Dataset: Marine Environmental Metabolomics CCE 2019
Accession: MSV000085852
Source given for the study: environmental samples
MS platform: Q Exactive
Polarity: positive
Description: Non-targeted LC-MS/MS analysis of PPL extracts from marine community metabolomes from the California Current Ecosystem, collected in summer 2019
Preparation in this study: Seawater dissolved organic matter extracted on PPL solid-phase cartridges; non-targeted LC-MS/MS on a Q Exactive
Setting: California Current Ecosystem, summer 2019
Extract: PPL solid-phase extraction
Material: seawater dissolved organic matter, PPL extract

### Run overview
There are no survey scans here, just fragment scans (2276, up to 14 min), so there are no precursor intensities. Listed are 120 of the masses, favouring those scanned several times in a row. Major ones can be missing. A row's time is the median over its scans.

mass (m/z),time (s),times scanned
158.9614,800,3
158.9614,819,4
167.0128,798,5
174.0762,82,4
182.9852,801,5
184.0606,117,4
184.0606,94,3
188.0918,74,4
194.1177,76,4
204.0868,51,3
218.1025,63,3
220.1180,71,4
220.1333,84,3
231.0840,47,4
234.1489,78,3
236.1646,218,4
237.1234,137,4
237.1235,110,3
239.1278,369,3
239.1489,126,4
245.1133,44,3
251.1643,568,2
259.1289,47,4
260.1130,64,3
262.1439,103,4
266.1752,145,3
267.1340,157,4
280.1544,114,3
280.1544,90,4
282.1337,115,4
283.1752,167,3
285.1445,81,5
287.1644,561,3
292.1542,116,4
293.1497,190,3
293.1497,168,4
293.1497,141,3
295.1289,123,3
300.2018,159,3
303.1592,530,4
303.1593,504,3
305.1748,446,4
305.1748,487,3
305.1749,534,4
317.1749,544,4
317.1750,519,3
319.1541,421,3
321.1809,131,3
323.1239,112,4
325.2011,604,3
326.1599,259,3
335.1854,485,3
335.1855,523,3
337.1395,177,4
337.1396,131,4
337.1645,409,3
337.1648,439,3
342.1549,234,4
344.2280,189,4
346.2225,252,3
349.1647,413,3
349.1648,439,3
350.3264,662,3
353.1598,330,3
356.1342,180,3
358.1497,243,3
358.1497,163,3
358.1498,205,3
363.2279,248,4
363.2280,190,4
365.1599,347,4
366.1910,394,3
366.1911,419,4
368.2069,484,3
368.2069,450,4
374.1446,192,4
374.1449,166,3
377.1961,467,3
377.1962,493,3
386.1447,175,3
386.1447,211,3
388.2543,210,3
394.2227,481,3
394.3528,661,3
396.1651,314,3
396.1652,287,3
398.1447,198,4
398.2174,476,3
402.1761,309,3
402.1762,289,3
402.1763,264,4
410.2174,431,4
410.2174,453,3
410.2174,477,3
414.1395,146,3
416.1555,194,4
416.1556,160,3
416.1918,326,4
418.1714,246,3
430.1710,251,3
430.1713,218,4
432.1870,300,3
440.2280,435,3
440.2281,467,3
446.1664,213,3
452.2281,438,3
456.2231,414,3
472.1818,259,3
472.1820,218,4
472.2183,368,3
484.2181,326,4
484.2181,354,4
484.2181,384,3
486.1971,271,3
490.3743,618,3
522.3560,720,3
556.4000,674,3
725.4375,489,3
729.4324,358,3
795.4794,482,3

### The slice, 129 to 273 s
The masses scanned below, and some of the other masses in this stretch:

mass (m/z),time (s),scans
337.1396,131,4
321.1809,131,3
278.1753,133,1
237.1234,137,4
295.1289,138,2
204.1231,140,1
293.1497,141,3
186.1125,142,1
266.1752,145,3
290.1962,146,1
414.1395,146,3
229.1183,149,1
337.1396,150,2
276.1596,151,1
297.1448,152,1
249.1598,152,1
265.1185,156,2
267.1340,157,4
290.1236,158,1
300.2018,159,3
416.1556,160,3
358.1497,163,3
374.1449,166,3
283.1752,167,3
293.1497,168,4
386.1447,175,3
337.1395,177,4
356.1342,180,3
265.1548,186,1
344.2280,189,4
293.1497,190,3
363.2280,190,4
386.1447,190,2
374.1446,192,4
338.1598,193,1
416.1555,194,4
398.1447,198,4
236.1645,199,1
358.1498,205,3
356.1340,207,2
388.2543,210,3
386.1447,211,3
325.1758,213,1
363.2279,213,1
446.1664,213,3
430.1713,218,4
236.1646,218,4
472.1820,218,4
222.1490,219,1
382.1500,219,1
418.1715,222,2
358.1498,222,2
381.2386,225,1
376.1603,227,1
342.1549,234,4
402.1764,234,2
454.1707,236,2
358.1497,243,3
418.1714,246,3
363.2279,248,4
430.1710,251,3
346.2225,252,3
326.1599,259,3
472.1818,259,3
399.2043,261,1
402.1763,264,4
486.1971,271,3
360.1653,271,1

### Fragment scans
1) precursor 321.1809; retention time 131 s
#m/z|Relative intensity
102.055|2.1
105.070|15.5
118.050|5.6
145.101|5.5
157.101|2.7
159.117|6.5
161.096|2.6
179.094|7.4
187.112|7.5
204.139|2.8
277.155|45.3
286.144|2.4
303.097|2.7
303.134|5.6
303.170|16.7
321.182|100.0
Ion formula probably C17H25N2O4+. Estimated probability 0.88.

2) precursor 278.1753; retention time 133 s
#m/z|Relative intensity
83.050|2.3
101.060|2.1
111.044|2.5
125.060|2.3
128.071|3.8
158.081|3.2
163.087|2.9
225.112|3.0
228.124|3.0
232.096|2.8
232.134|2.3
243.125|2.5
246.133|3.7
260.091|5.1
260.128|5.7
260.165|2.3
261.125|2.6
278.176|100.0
Precursor loses H2O to 260.165, C2H6O to 232.134. Ion formula probably C16H24NO3+. Estimated probability 0.81.

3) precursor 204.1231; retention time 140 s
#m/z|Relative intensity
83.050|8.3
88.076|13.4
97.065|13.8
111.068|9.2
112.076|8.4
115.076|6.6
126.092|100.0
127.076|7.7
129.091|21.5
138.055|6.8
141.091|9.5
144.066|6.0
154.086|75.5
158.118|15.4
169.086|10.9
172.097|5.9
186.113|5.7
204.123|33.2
Ion formula C9H18NO4+; adduct and structure open. Estimated probability 1.00.

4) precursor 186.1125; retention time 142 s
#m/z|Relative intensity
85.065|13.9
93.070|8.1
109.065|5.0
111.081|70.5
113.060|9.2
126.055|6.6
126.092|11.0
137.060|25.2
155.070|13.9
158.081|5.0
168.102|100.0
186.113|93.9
Ion formula C9H16NO3+; adduct and structure open. Estimated probability 1.00.

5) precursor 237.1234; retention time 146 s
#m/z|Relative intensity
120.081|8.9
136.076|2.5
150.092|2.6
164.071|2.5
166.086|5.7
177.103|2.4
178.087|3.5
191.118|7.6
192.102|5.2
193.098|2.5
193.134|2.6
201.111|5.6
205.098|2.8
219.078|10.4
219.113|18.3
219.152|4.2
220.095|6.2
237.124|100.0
Ion formula C12H17N2O3+; adduct and structure open. Estimated probability 1.00.

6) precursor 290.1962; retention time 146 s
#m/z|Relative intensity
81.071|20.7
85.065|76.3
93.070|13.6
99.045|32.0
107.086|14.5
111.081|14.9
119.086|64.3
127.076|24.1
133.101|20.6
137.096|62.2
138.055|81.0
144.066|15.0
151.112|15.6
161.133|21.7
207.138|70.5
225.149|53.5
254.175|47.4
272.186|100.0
Ion formula C14H28NO5+; adduct and structure open. Estimated probability 0.99.

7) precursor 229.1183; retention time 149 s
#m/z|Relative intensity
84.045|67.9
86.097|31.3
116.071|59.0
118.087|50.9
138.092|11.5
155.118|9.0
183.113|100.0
C10H16N2O4, [M+H]+: Pyroglutamylvaline or an isomer (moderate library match). CC(C)C(NC(=O)C1CCC(=O)N1)C(=O)O. Belongs to Carboxylic acids and derivatives.

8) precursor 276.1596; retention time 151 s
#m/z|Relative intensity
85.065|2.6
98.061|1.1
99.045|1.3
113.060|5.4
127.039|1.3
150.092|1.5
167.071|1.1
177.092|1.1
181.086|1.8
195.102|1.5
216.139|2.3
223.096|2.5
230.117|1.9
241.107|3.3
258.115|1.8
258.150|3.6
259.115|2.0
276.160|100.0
Ion formula C16H22NO3+; adduct and structure open. Estimated probability 1.00.

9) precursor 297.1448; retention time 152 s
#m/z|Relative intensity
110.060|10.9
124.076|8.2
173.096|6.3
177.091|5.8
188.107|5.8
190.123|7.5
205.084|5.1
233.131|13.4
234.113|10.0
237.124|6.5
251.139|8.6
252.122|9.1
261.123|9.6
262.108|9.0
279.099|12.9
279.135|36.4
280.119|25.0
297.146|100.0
Ion formula C14H21N2O5+; adduct and structure open. Estimated probability 0.99.

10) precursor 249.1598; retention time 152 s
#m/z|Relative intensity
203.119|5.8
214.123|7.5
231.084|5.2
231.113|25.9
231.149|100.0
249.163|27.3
Precursor loses H2O to 231.149. Ion C14H21N2O2+, likely [M+H]+ of C14H20N2O2; structure open. Estimated probability 0.72.

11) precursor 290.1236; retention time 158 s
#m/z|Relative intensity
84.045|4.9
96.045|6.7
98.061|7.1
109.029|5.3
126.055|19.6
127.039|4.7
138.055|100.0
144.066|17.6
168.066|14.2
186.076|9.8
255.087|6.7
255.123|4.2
Ion formula C12H20NO7+; adduct and structure open. Estimated probability 1.00. Class: Organooxygen compounds.

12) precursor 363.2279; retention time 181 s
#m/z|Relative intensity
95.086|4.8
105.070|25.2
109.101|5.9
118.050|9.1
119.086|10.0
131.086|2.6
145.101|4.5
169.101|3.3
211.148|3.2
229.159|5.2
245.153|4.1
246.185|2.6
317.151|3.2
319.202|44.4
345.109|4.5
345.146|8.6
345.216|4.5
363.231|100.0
Ion formula C20H31N2O4+; adduct and structure open. Estimated probability 0.92.

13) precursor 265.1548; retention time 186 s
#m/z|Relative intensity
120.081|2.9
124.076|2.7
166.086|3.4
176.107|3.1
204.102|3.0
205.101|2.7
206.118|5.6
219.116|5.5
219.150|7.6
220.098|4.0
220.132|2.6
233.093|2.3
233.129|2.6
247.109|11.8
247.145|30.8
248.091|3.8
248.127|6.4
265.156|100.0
Ion formula C14H21N2O3+; adduct and structure open. Estimated probability 1.00.

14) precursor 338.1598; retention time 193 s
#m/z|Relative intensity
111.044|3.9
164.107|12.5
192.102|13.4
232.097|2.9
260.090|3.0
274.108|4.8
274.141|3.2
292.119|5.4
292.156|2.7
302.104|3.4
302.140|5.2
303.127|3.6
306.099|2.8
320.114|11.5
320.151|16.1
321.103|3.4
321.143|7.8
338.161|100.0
Ion formula C17H24NO6+; adduct and structure open. Estimated probability 0.98.

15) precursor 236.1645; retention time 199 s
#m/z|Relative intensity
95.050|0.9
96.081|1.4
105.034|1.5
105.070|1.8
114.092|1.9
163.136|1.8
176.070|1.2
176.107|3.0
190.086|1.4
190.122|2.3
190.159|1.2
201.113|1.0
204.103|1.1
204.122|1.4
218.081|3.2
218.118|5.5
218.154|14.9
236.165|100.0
Ion formula C14H22NO2+; adduct and structure open. Estimated probability 1.00.

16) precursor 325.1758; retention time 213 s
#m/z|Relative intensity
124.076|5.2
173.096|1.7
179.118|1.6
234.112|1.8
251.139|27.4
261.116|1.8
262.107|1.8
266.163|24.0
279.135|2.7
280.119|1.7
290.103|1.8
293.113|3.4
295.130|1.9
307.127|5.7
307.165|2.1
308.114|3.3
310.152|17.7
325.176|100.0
Ion formula probably C16H25N2O5+. Estimated probability 0.69.

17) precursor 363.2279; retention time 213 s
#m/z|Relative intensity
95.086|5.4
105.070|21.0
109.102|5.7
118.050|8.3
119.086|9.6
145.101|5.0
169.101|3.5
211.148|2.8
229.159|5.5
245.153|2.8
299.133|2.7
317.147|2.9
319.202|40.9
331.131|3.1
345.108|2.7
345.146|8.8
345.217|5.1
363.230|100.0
Ion formula C20H31N2O4+; adduct and structure open. Estimated probability 0.92.

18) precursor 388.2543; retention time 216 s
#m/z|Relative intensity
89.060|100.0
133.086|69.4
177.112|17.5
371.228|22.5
Octaethylene glycol, OCCOCCOCCOCCOCCOCCOCCOCCO; C16H34O9, [M+NH4]+. No standard was run. Estimated probability 0.91. Class: Organooxygen compounds.
Ranked candidates for C16H34O9 [M+NH4]+:
- Octaethylene glycol, OCCOCCOCCOCCOCCOCCOCCOCCO (0.91)
- something else (0.09)

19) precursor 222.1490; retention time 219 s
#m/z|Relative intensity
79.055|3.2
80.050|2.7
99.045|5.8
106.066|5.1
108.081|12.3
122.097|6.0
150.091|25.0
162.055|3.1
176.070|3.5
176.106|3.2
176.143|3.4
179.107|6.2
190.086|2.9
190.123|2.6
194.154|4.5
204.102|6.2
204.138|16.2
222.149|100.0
Ion formula C13H20NO2+; adduct and structure open. Estimated probability 1.00.

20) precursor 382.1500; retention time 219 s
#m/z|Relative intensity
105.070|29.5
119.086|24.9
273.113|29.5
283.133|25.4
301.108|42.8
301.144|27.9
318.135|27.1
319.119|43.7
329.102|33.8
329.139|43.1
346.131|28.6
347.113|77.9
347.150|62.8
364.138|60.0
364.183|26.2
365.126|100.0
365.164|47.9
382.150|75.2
Ion formula C18H24NO8+; adduct and structure open. Estimated probability 0.99.

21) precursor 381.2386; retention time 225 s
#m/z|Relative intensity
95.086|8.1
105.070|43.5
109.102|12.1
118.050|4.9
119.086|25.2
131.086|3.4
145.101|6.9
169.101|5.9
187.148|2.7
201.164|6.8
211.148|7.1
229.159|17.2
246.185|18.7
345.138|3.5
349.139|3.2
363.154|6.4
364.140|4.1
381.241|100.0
Ion formula probably C20H33N2O5+. Another ion of the same compound would help confirm this. Estimated probability 0.65.

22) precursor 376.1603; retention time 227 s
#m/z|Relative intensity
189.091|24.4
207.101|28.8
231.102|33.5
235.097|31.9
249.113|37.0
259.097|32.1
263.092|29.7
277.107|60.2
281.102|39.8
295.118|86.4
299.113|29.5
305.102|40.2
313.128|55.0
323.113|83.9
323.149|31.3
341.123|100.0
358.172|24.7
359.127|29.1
Ion C16H26NO9+, likely [M+NH4]+ of C16H22O9; structure open. Estimated probability 0.97.

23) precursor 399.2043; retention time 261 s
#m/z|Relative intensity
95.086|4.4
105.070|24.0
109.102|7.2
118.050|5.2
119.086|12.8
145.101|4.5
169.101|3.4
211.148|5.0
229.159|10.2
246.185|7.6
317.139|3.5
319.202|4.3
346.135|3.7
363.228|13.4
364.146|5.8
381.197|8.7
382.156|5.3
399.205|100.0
Precursor loses HCl to 363.228. By mass alone: 119.086 C9H11+, 118.050 C4H8NO3+, 109.102 C8H13+, 105.070 C8H9+, 95.086 C7H11+. No confident formula. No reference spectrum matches.

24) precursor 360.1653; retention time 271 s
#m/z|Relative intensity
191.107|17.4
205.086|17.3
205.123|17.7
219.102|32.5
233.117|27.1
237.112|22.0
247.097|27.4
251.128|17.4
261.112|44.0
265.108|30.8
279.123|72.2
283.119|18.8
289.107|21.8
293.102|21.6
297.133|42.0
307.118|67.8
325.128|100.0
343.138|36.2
Precursor loses H2O + NH3 to 325.128. Ion C16H26NO8+, likely [M+NH4]+ of C16H22O8; structure open. Estimated probability 0.98.

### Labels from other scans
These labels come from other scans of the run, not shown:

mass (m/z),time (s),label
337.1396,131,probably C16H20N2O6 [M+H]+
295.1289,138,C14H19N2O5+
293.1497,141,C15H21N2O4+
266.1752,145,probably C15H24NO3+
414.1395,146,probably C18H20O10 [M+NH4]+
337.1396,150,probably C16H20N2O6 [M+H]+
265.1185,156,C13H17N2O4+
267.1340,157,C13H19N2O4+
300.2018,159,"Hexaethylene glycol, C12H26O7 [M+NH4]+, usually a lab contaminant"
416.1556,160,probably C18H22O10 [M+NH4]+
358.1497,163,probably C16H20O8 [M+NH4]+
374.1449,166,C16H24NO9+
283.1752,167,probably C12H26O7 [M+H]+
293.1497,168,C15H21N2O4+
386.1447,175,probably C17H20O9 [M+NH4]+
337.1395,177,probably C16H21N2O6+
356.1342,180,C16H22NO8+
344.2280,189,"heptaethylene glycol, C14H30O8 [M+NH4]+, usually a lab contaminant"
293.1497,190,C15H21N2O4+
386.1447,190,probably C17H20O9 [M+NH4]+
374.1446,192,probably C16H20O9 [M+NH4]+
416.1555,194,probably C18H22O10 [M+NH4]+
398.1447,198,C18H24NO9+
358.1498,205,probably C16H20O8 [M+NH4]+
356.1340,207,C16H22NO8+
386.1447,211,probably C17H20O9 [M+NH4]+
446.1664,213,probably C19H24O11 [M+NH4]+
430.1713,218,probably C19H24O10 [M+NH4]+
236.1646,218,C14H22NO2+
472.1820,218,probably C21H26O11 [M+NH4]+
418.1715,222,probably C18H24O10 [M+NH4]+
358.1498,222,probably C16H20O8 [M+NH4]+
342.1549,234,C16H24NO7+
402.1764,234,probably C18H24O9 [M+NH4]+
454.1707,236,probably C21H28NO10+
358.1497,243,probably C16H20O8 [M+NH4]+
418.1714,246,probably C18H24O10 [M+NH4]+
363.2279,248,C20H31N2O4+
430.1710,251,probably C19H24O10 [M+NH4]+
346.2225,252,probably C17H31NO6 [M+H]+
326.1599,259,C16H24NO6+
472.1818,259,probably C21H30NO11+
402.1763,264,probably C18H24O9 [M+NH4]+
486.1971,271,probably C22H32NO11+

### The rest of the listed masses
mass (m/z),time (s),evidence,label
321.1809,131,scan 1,tentatively C17H25N2O4+
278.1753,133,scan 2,tentatively C16H24NO3+
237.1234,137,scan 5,C12H17N2O3+
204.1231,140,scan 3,C9H18NO4+
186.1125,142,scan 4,C9H16NO3+
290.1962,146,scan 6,C14H28NO5+
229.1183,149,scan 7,"tentatively Pyroglutamylvaline or an isomer, C10H16N2O4 [M+H]+"
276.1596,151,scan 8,C16H22NO3+
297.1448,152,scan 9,C14H21N2O5+
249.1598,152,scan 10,probably C14H20N2O2 [M+H]+
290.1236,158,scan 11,C12H20NO7+
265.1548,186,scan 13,C14H21N2O3+
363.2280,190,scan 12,C20H31N2O4+
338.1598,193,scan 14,C17H24NO6+
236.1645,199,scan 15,C14H22NO2+
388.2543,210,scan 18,"Octaethylene glycol, C16H34O9 [M+NH4]+, usually a lab contaminant"
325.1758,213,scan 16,tentatively C16H25N2O5+
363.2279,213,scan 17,C20H31N2O4+
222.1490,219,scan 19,C13H20NO2+
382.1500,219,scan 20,C18H24NO8+
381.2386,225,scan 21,tentatively C20H33N2O5+
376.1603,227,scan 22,probably C16H22O9 [M+NH4]+
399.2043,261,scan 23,unassigned
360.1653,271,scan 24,probably C16H22O8 [M+NH4]+